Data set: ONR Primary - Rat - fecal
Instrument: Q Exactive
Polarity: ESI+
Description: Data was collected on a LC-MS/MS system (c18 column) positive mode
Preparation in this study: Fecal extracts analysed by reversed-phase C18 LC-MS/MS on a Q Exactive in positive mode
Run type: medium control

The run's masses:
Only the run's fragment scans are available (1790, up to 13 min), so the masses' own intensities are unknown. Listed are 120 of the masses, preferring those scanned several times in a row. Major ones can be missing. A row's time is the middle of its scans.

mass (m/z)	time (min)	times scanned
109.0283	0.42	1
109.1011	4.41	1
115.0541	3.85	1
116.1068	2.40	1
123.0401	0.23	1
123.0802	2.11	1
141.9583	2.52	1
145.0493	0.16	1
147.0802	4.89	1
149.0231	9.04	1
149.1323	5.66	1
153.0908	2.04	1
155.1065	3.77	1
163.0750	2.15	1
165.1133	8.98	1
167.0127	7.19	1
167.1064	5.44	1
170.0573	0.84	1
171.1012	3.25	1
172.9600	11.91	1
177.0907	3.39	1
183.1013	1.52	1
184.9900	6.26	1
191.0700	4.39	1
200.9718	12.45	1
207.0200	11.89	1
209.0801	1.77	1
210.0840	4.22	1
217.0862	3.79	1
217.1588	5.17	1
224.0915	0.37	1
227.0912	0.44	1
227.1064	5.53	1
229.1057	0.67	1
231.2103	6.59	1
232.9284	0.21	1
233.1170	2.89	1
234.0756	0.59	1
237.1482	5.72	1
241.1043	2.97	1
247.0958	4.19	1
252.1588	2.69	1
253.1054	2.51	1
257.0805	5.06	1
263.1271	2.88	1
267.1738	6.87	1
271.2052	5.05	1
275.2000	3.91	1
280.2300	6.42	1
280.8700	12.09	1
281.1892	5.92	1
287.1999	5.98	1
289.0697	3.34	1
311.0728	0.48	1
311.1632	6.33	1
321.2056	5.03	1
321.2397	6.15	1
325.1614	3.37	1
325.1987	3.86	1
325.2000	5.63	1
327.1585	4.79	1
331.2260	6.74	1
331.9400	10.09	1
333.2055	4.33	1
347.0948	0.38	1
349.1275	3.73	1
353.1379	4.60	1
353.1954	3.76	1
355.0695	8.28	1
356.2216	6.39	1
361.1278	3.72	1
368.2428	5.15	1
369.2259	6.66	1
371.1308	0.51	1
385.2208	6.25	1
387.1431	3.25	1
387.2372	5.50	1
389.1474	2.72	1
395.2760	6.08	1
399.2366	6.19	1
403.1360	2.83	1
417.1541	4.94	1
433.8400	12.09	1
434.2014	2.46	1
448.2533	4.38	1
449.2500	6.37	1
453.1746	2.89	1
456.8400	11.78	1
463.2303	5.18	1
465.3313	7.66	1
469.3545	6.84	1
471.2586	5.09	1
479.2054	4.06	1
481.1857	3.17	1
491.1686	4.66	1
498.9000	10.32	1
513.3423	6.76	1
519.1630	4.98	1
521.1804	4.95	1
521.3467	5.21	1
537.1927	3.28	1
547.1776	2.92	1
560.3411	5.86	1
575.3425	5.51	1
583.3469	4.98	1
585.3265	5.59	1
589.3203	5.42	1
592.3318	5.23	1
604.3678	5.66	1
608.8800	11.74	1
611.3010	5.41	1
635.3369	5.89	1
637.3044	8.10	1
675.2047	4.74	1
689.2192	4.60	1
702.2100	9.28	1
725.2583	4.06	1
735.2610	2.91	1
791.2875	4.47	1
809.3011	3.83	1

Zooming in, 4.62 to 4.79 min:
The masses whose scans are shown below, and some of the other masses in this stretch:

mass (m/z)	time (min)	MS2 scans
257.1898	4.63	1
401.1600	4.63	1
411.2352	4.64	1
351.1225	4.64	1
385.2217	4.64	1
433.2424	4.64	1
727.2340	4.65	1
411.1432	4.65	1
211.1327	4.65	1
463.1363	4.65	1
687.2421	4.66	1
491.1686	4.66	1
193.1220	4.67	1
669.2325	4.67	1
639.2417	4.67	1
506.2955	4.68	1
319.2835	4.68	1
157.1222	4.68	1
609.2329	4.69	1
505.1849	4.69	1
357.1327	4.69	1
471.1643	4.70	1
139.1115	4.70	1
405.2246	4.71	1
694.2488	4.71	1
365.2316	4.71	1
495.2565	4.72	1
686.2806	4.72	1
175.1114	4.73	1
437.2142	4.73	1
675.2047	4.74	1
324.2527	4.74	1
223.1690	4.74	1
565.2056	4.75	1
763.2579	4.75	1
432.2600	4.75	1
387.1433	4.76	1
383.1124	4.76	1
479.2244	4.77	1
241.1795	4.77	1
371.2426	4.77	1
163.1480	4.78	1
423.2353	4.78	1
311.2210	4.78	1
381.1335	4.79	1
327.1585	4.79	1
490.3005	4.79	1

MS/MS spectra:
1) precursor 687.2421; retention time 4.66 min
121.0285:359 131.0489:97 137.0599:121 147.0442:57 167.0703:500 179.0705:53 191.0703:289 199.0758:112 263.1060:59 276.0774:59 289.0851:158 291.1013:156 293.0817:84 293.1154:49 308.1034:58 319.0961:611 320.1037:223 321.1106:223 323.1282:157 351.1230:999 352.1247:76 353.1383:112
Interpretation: Candidate ion formulas, none certain: C38H39O12+ 0.85. If right, neutral C38H38O12, [M+H]+. If C38H39O12+: fragment formulas: 353.1383 C21H21O5+, 351.1230 C21H19O5+, 323.1282 C20H19O4+, 319.0961 C20H15O4+, 293.0817 C18H13O4+, 291.1013 C19H15O3+, 289.0851 C19H13O3+, 263.1060 C18H15O2+, 199.0758 C13H11O2+, 191.0703 C11H11O3+, 179.0705 C10H11O3+, 167.0703 C9H11O3+, 147.0442 C9H7O2+, 137.0599 C8H9O2+, 131.0489 C9H7O+, 121.0285 C7H5O2+.

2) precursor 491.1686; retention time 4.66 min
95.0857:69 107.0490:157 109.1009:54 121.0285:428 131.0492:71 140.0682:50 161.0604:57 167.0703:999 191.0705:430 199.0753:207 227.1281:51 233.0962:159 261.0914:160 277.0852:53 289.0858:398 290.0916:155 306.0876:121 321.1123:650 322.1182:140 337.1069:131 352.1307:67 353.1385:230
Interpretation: Likely formula C28H26O8 ([M+H]+, ion C28H27O8+). Confidence 0.72. Class: 2-arylbenzofuran flavonoids.
Peak assignments:
m/z 95.0857 C7H11+
m/z 107.0490 C7H7O+
m/z 109.1009 C8H13+
m/z 121.0285 C7H5O2+
m/z 131.0492 C9H7O+
m/z 161.0604 C10H9O2+
m/z 167.0703 C9H11O3+
m/z 191.0705 C11H11O3+
m/z 199.0753 C13H11O2+
m/z 227.1281 C12H19O4+
m/z 233.0962 C17H13O+
m/z 261.0914 C18H13O2+
m/z 277.0852 C18H13O3+
m/z 289.0858 C19H13O3+
m/z 306.0876 C19H14O4+•
m/z 321.1123 C20H17O4+
m/z 337.1069 C20H17O5+
m/z 353.1385 C21H21O5+

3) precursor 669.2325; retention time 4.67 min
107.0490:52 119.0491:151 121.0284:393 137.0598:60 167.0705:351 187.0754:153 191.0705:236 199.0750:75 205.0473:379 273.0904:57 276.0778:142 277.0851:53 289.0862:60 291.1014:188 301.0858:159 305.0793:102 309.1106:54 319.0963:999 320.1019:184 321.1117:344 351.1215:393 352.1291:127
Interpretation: Best ion formula, uncertain: C38H37O11+. Confidence 0.67.
Peak assignments:
m/z 107.0490 C7H7O+
m/z 119.0491 C8H7O+
m/z 121.0284 C7H5O2+
m/z 137.0598 C8H9O2+
m/z 167.0705 C9H11O3+
m/z 187.0754 C12H11O2+
m/z 191.0705 C11H11O3+
m/z 199.0750 C13H11O2+
m/z 273.0904 C19H13O2+
m/z 276.0778 C18H12O3+•
m/z 277.0851 C18H13O3+
m/z 289.0862 C19H13O3+
m/z 291.1014 C19H15O3+
m/z 301.0858 C20H13O3+
m/z 319.0963 C20H15O4+
m/z 321.1117 C20H17O4+
m/z 351.1215 C21H19O5+
m/z 352.1291 C21H20O5+•

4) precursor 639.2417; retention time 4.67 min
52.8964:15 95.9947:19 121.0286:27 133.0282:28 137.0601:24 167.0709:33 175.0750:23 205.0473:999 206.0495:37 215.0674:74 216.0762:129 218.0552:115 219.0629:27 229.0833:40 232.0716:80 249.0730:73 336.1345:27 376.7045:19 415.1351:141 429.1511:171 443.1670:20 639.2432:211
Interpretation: Likely formula C32H40O12 ([M+Na]+, ion C32H40NaO12+). Confidence 0.97.
Peak assignments:
m/z 205.0473 C9H10NaO4+
m/z 215.0674 C11H12NaO3+
m/z 216.0762 C11H13NaO3+•
m/z 218.0552 C10H11NaO4+•
m/z 249.0730 C11H14NaO5+
m/z 415.1351 C20H24NaO8+
m/z 429.1511 C21H26NaO8+
m/z 639.2432 C32H40NaO12+ precursor

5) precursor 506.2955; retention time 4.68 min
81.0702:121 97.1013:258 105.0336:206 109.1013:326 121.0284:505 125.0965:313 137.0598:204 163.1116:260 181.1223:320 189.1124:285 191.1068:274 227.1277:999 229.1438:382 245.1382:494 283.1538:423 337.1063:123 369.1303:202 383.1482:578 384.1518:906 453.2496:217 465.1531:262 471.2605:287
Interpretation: Best ion formula, uncertain: C24H44NO10+. Confidence 0.53.
Peak assignments:
m/z 81.0702 C6H9+
m/z 97.1013 C7H13+
m/z 105.0336 C7H5O+
m/z 109.1013 C8H13+
m/z 121.0284 C7H5O2+
m/z 125.0965 C8H13O+
m/z 137.0598 C8H9O2+
m/z 163.1116 C11H15O+
m/z 181.1223 C11H17O2+
m/z 189.1124 C9H17O4+
m/z 191.1068 C12H15O2+
m/z 227.1277 C12H19O4+
m/z 229.1438 C12H21O4+
m/z 245.1382 C12H21O5+
m/z 283.1538 C15H23O5+
m/z 453.2496 C24H37O8+

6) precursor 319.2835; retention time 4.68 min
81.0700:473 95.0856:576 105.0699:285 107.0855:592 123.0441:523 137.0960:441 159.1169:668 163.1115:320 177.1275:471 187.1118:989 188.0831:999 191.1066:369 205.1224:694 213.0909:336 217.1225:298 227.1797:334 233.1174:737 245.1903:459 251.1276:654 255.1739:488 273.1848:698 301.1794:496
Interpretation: Small ions: 107.0855 C8H11+, 105.0699 C8H9+, 95.0856 C7H11+, 81.0700 C6H9+.

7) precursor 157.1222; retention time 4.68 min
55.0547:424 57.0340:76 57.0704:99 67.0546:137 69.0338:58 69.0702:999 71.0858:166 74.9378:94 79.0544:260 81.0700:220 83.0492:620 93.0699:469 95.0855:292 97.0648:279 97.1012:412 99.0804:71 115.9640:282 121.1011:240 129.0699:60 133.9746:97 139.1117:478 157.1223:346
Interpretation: Likely formula C9H16O2 ([M+H]+, ion C9H17O2+). Confidence 0.92. Class: Lactones.
Peak assignments:
m/z 55.0547 C4H7+
m/z 57.0340 C3H5O+
m/z 57.0704 C4H9+
m/z 67.0546 C5H7+
m/z 69.0338 C4H5O+
m/z 69.0702 C5H9+
m/z 71.0858 C5H11+
m/z 79.0544 C6H7+
m/z 81.0700 C6H9+
m/z 83.0492 C5H7O+
m/z 93.0699 C7H9+
m/z 95.0855 C7H11+
m/z 97.0648 C6H9O+
m/z 97.1012 C7H13+
m/z 99.0804 C6H11O+
m/z 121.1011 C9H13+
m/z 139.1117 C9H15O+
m/z 157.1223 C9H17O2+ precursor
Candidates for C9H16O2 [M+H]+, with the chance of each:
Hept-trans-2-en-1-yl acetate, CCCCC=CCOC(C)=O: 7%
hex-2-en-1-yl propanoate, CCCC=CCOC(=O)CC: 6%
Delta-nonalactone, CCCCC1CCCC(=O)O1: 4%
Allyl hexanoate, C=CCOC(=O)CCCCC: 3%
not listed: 80%

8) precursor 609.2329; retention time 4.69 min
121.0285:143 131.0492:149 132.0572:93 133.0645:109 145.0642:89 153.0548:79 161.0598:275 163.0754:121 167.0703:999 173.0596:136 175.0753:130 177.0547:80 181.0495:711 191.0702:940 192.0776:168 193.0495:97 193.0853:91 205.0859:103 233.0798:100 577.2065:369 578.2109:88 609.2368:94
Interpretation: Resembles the [M+H]+ spectrum of HDPP-syringaresinol (COc1cc(C(=O)C(CO)Oc2c(OC)cc(C3OCC4C(c5cc(OC)c(O)c(OC)c5)OCC34)cc2OC)cc(OC)c1O, m/z 643.2385); the precursor differs by -H2O2. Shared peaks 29, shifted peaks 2. Formula C33H36O11, [M+H]+. The link is tentative.
Peak assignments:
m/z 131.0492 C9H7O+
m/z 133.0645 C9H9O+
m/z 145.0642 C10H9O+
m/z 153.0548 C8H9O3+
m/z 161.0598 C10H9O2+
m/z 163.0754 C10H11O2+
m/z 167.0703 C9H11O3+
m/z 173.0596 C11H9O2+
m/z 175.0753 C11H11O2+
m/z 181.0495 C9H9O4+
m/z 191.0702 C11H11O3+
m/z 192.0776 C11H12O3+•
m/z 193.0853 C11H13O3+
m/z 205.0859 C12H13O3+
m/z 233.0798 C13H13O4+
m/z 609.2368 C33H37O11+ precursor

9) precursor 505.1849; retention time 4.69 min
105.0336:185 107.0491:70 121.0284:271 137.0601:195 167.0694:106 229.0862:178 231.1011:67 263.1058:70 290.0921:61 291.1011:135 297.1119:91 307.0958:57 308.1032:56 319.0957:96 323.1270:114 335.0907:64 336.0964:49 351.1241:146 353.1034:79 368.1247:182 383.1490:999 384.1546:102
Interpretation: Best ion formula, uncertain: C29H29O8+. Confidence 0.82.
Peak assignments:
m/z 105.0336 C7H5O+
m/z 107.0491 C7H7O+
m/z 121.0284 C7H5O2+
m/z 137.0601 C8H9O2+
m/z 167.0694 C9H11O3+
m/z 229.0862 C14H13O3+
m/z 231.1011 C14H15O3+
m/z 263.1058 C18H15O2+
m/z 291.1011 C19H15O3+
m/z 297.1119 C18H17O4+
m/z 307.0958 C19H15O4+
m/z 319.0957 C20H15O4+
m/z 323.1270 C20H19O4+
m/z 335.0907 C20H15O5+
m/z 368.1247 C21H20O6+•
m/z 383.1490 C22H23O6+

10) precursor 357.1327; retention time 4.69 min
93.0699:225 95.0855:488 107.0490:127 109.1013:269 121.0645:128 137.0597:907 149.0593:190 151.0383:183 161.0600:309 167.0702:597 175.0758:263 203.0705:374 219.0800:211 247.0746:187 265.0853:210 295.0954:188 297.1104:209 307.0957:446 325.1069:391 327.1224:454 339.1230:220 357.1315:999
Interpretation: Composition C20H21O6+; not identified further. Confidence 0.99.
Peak assignments:
m/z 93.0699 C7H9+
m/z 95.0855 C7H11+
m/z 107.0490 C7H7O+
m/z 109.1013 C8H13+
m/z 121.0645 C8H9O+
m/z 137.0597 C8H9O2+
m/z 149.0593 C9H9O2+
m/z 151.0383 C8H7O3+
m/z 161.0600 C10H9O2+
m/z 167.0702 C9H11O3+
m/z 175.0758 C11H11O2+
m/z 203.0705 C12H11O3+
m/z 219.0800 C16H11O+
m/z 247.0746 C17H11O2+
m/z 265.0853 C17H13O3+
m/z 295.0954 C18H15O4+
m/z 307.0957 C19H15O4+
m/z 325.1069 C19H17O5+
m/z 327.1224 C19H19O5+
m/z 339.1230 C20H19O5+
m/z 357.1315 C20H21O6+ precursor

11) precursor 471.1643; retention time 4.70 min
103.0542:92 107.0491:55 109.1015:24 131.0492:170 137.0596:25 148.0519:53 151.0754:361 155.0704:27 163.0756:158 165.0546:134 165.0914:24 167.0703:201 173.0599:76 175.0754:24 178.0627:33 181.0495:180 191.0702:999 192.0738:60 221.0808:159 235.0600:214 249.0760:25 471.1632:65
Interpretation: Best ion formula, uncertain: C25H27O9+. Confidence 0.51.
Peak assignments:
m/z 103.0542 C8H7+
m/z 107.0491 C7H7O+
m/z 131.0492 C9H7O+
m/z 151.0754 C9H11O2+
m/z 163.0756 C10H11O2+
m/z 165.0546 C9H9O3+
m/z 167.0703 C9H11O3+
m/z 173.0599 C11H9O2+
m/z 181.0495 C9H9O4+
m/z 191.0702 C11H11O3+
m/z 221.0808 C12H13O4+
m/z 235.0600 C12H11O5+
m/z 471.1632 C25H27O9+ precursor

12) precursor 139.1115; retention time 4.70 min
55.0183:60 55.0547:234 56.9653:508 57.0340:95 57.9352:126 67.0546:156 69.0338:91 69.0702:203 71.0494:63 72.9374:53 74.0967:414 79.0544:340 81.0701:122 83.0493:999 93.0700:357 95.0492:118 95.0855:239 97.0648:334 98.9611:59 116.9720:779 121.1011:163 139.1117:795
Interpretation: Comes out with scan 7, and the two masses fit one molecule, C9H16O2, as [M+H]+ there and [M+H-H2O]+ here. The ion is then C9H15O+.
Peak assignments:
m/z 55.0183 C3H3O+
m/z 55.0547 C4H7+
m/z 57.0340 C3H5O+
m/z 67.0546 C5H7+
m/z 69.0338 C4H5O+
m/z 69.0702 C5H9+
m/z 71.0494 C4H7O+
m/z 79.0544 C6H7+
m/z 81.0701 C6H9+
m/z 83.0493 C5H7O+
m/z 93.0700 C7H9+
m/z 95.0492 C6H7O+
m/z 95.0855 C7H11+
m/z 97.0648 C6H9O+
m/z 121.1011 C9H13+
m/z 139.1117 C9H15O+ precursor

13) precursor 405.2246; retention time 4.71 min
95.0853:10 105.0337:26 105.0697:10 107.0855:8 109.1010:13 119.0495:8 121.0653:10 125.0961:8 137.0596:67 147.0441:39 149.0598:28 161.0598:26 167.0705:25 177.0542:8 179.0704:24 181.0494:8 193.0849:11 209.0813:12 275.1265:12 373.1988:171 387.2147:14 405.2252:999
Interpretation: Likely formula C21H34O6 ([M+Na]+, ion C21H34NaO6+). Confidence 0.87.
Peak assignments:
m/z 95.0853 C7H11+
m/z 105.0337 C7H5O+
m/z 105.0697 C8H9+
m/z 107.0855 C8H11+
m/z 109.1010 C8H13+
m/z 119.0495 C8H7O+
m/z 121.0653 C8H9O+
m/z 125.0961 C8H13O+
m/z 137.0596 C8H9O2+
m/z 147.0441 C9H7O2+
m/z 149.0598 C9H9O2+
m/z 161.0598 C10H9O2+
m/z 167.0705 C9H11O3+
m/z 177.0542 C10H9O3+
m/z 179.0704 C10H11O3+
m/z 181.0494 C9H9O4+
m/z 193.0849 C11H13O3+
m/z 209.0813 C11H13O4+
m/z 373.1988 C20H30NaO5+
m/z 387.2147 C21H32NaO5+
m/z 405.2252 C21H34NaO6+ precursor

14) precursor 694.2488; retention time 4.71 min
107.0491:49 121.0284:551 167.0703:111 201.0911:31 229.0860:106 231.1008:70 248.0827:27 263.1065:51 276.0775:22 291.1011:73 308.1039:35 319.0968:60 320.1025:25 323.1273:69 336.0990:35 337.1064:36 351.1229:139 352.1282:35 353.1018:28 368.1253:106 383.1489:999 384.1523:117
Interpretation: Likely formula C36H36O13 ([M+NH4]+, ion C36H40NO13+). Confidence 0.93.
Peak assignments:
m/z 107.0491 C7H7O+
m/z 121.0284 C7H5O2+
m/z 167.0703 C9H11O3+
m/z 229.0860 C14H13O3+
m/z 231.1008 C14H15O3+
m/z 263.1065 C18H15O2+
m/z 291.1011 C19H15O3+
m/z 319.0968 C20H15O4+
m/z 323.1273 C20H19O4+
m/z 351.1229 C21H19O5+
m/z 368.1253 C21H20O6+•
m/z 383.1489 C22H23O6+

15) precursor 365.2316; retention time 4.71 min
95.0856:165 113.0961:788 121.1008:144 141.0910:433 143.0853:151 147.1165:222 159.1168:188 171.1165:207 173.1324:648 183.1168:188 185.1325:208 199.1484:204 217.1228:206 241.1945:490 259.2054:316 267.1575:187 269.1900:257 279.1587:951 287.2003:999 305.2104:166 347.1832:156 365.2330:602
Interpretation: Likely formula C21H32O5 ([M+H]+, ion C21H33O5+). Confidence 0.81.
Peak assignments:
m/z 95.0856 C7H11+
m/z 113.0961 C7H13O+
m/z 121.1008 C9H13+
m/z 141.0910 C8H13O2+
m/z 143.0853 C11H11+
m/z 147.1165 C11H15+
m/z 159.1168 C12H15+
m/z 171.1165 C13H15+
m/z 173.1324 C13H17+
m/z 183.1168 C14H15+
m/z 185.1325 C14H17+
m/z 199.1484 C15H19+
m/z 217.1228 C14H17O2+
m/z 241.1945 C18H25+
m/z 259.2054 C18H27O+
m/z 269.1900 C19H25O+
m/z 279.1587 C16H23O4+
m/z 287.2003 C19H27O2+
m/z 305.2104 C19H29O3+
m/z 365.2330 C21H33O5+ precursor

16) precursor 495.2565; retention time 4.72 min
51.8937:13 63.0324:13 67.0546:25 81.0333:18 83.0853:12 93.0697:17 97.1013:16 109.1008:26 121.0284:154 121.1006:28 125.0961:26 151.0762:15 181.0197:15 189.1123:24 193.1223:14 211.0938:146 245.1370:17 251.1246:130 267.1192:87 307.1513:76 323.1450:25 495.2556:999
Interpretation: Small ions: 125.0961 C8H13O+, 121.1006 C9H13+, 109.1008 C8H13+, 97.1013 C7H13+, 93.0697 C7H9+, 83.0853 C6H11+, 81.0333 C5H5O+, 67.0546 C5H7+.

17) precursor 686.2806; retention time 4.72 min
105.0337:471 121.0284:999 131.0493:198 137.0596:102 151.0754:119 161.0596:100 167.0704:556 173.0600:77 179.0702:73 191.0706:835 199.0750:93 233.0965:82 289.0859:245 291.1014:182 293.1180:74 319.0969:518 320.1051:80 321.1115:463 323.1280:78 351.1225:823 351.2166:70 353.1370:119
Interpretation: Small ions: 167.0704 C9H11O3+, 151.0754 C9H11O2+. Candidate ion formulas, none certain: C35H44NO13+ 0.20.

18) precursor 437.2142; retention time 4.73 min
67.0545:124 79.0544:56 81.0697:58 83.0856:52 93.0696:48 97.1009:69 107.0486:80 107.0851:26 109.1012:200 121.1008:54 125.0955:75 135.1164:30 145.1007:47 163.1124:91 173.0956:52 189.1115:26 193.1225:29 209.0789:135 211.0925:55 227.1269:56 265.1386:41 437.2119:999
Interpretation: Likely formula C21H34O8 ([M+Na]+, ion C21H34NaO8+). Confidence 0.83.
Peak assignments:
m/z 67.0545 C5H7+
m/z 79.0544 C6H7+
m/z 81.0697 C6H9+
m/z 83.0856 C6H11+
m/z 93.0696 C7H9+
m/z 97.1009 C7H13+
m/z 107.0486 C7H7O+
m/z 107.0851 C8H11+
m/z 109.1012 C8H13+
m/z 121.1008 C9H13+
m/z 125.0955 C8H13O+
m/z 135.1164 C10H15+
m/z 145.1007 C11H13+
m/z 163.1124 C11H15O+
m/z 173.0956 C12H13O+
m/z 189.1115 C9H17O4+
m/z 193.1225 C12H17O2+
m/z 209.0789 C9H14NaO4+
m/z 227.1269 C12H19O4+
m/z 437.2119 C21H34NaO8+ precursor
Candidates for C21H34O8 [M+Na]+, with the chance of each:
CCCCCC=CC=CC1CC(C2CC(C(CCCC(=O)OC)OO)OO2)OO1: 10%
CCCCCC(C=CC=CC=CC1CC(C(CCCC(=O)OC)OO)OO1)OO: 5%
CCCCCC(C=CC(OO)C1CC(C=CC=CCCCC(=O)OC)OO1)OO: 4%
not listed: 81%

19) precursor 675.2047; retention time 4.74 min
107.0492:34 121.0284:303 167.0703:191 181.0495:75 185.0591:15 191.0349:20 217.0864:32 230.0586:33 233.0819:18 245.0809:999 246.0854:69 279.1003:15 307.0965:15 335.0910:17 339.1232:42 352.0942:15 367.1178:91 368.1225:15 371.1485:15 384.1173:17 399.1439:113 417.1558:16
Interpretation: Best ion formula, uncertain: C36H35O13+. Confidence 0.61.
Peak assignments:
m/z 121.0284 C7H5O2+
m/z 167.0703 C9H11O3+
m/z 181.0495 C9H9O4+
m/z 245.0809 C14H13O4+
m/z 339.1232 C20H19O5+
m/z 367.1178 C21H19O6+
m/z 399.1439 C22H23O7+

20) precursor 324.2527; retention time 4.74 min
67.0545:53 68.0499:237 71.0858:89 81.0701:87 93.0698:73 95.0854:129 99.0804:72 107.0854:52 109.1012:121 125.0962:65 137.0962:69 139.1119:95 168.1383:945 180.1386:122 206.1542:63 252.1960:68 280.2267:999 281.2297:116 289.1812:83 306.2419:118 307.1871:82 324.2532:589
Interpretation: Composition C19H34NO3+; not identified further. Confidence 0.93.
Peak assignments:
m/z 67.0545 C5H7+
m/z 68.0499 C4H6N+
m/z 71.0858 C5H11+
m/z 81.0701 C6H9+
m/z 93.0698 C7H9+
m/z 95.0854 C7H11+
m/z 99.0804 C6H11O+
m/z 107.0854 C8H11+
m/z 109.1012 C8H13+
m/z 125.0962 C8H13O+
m/z 137.0962 C9H13O+
m/z 139.1119 C9H15O+
m/z 168.1383 C10H18NO+
m/z 180.1386 C11H18NO+
m/z 206.1542 C13H20NO+
m/z 252.1960 C15H26NO2+
m/z 280.2267 C17H30NO2+
m/z 306.2419 C19H32NO2+
m/z 324.2532 C19H34NO3+ precursor

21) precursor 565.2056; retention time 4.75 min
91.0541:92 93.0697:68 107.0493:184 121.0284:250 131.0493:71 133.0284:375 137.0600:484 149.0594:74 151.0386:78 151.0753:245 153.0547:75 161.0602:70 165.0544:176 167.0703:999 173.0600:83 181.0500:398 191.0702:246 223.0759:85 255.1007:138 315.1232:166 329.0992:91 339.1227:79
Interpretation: Composition C31H33O10+; not identified further. Confidence 0.93.
Peak assignments:
m/z 91.0541 C7H7+
m/z 93.0697 C7H9+
m/z 107.0493 C7H7O+
m/z 121.0284 C7H5O2+
m/z 131.0493 C9H7O+
m/z 133.0284 C8H5O2+
m/z 137.0600 C8H9O2+
m/z 149.0594 C9H9O2+
m/z 151.0386 C8H7O3+
m/z 151.0753 C9H11O2+
m/z 153.0547 C8H9O3+
m/z 161.0602 C10H9O2+
m/z 165.0544 C9H9O3+
m/z 167.0703 C9H11O3+
m/z 173.0600 C11H9O2+
m/z 181.0500 C9H9O4+
m/z 191.0702 C11H11O3+
m/z 223.0759 C15H11O2+
m/z 255.1007 C16H15O3+
m/z 315.1232 C18H19O5+
m/z 339.1227 C20H19O5+

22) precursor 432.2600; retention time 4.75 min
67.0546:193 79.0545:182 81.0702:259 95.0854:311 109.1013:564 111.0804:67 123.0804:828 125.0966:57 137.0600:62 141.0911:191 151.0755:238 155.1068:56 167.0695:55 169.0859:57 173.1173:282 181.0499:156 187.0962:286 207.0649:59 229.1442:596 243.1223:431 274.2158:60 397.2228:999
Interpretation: Comes out with scan 18, and the two masses fit one molecule, C21H34O8, as [M+Na]+ there and [M+NH4]+ here. From this scan alone: Best ion formula, uncertain: C22H34N5O4+. Confidence 0.54.
Peak assignments:
m/z 67.0546 C5H7+
m/z 79.0545 C6H7+
m/z 81.0702 C6H9+
m/z 95.0854 C7H11+
m/z 109.1013 C8H13+
m/z 111.0804 C7H11O+
m/z 123.0804 C8H11O+
m/z 125.0966 C8H13O+
m/z 137.0600 C8H9O2+
m/z 141.0911 C8H13O2+
m/z 151.0755 C9H11O2+
m/z 155.1068 C9H15O2+
m/z 167.0695 C9H11O3+
m/z 169.0859 C9H13O3+
m/z 173.1173 C9H17O3+
m/z 187.0962 C9H15O4+
m/z 207.0649 C11H11O4+
m/z 274.2158 C18H28NO+
m/z 397.2228 C22H29N4O3+

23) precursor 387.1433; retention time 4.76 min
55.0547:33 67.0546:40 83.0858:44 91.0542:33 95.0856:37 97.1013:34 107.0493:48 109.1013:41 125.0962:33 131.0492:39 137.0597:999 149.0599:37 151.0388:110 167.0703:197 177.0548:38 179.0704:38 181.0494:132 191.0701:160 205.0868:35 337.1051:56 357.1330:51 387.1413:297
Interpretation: Composition C21H23O7+; not identified further. Confidence 1.00.
Peak assignments:
m/z 83.0858 C6H11+
m/z 107.0493 C7H7O+
m/z 109.1013 C8H13+
m/z 137.0597 C8H9O2+
m/z 151.0388 C8H7O3+
m/z 167.0703 C9H11O3+
m/z 181.0494 C9H9O4+
m/z 191.0701 C11H11O3+
m/z 357.1330 C20H21O6+
m/z 387.1413 C21H23O7+ precursor

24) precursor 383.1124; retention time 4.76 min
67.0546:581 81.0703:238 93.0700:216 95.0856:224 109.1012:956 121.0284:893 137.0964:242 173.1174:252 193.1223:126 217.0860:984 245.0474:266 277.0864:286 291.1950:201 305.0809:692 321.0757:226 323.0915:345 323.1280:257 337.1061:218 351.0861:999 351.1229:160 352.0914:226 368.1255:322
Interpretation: Losses from the precursor: CH4O to 351.0861, C2H4O2 to 323.0915. Candidate ion formulas, none certain: C21H19O7+ 0.78. If C21H19O7+: peaks explained: 351.0861 C20H15O6+, 337.1061 C20H17O5+, 323.0915 C19H15O5+, 321.0757 C19H13O5+, 305.0809 C19H13O4+, 277.0864 C18H13O3+, 217.0860 C13H13O3+, 137.0964 C9H13O+, 121.0284 C7H5O2+, 95.0856 C7H11+, 93.0700 C7H9+, 81.0703 C6H9+, 67.0546 C5H7+.

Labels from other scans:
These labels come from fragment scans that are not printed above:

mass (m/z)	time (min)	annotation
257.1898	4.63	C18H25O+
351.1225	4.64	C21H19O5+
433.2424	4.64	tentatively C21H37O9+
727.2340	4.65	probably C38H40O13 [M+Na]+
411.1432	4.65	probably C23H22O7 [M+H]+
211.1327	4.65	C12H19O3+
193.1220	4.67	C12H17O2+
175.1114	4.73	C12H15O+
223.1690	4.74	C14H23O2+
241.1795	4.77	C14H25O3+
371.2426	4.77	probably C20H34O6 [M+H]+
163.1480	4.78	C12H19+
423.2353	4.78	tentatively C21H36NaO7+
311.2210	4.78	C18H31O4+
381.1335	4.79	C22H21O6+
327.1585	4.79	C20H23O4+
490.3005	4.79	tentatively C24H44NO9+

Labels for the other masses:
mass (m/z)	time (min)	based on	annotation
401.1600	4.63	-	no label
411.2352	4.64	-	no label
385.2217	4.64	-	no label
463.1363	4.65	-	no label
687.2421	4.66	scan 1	no label
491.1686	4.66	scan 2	probably C28H26O8 [M+H]+
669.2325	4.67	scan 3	tentatively C38H37O11+
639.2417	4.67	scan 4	probably C32H40O12 [M+Na]+
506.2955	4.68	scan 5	tentatively C24H44NO10+
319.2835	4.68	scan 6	no label
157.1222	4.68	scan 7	probably C9H16O2 [M+H]+
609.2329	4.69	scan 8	probably C33H36O11 [M+H]+
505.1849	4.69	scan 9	tentatively C29H29O8+
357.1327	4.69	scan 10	C20H21O6+
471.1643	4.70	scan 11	tentatively C25H27O9+
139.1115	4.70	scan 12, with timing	probably [M+H-H2O]+ of the molecule that gives 157.1222 (C9H16O2)
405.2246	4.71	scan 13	probably C21H34O6 [M+Na]+
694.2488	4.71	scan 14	probably C36H36O13 [M+NH4]+
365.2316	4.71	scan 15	probably C21H32O5 [M+H]+
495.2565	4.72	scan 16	no label
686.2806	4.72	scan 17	no label
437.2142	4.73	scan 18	probably C21H34O8 [M+Na]+
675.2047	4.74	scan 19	tentatively C36H35O13+
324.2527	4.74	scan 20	C19H34NO3+
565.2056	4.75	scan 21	C31H33O10+
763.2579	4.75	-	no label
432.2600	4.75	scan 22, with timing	tentatively C22H34N5O4+, though it may just be [M+NH4]+ of the molecule that gives 437.2142 (C21H34O8)
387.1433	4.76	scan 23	C21H23O7+
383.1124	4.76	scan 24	no label
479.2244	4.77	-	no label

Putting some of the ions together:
- At 4.68 min, 2 masses probably come from one molecule, C9H16O2: 157.1222 [M+H]+ and 139.1115 [M+H-H2O]+.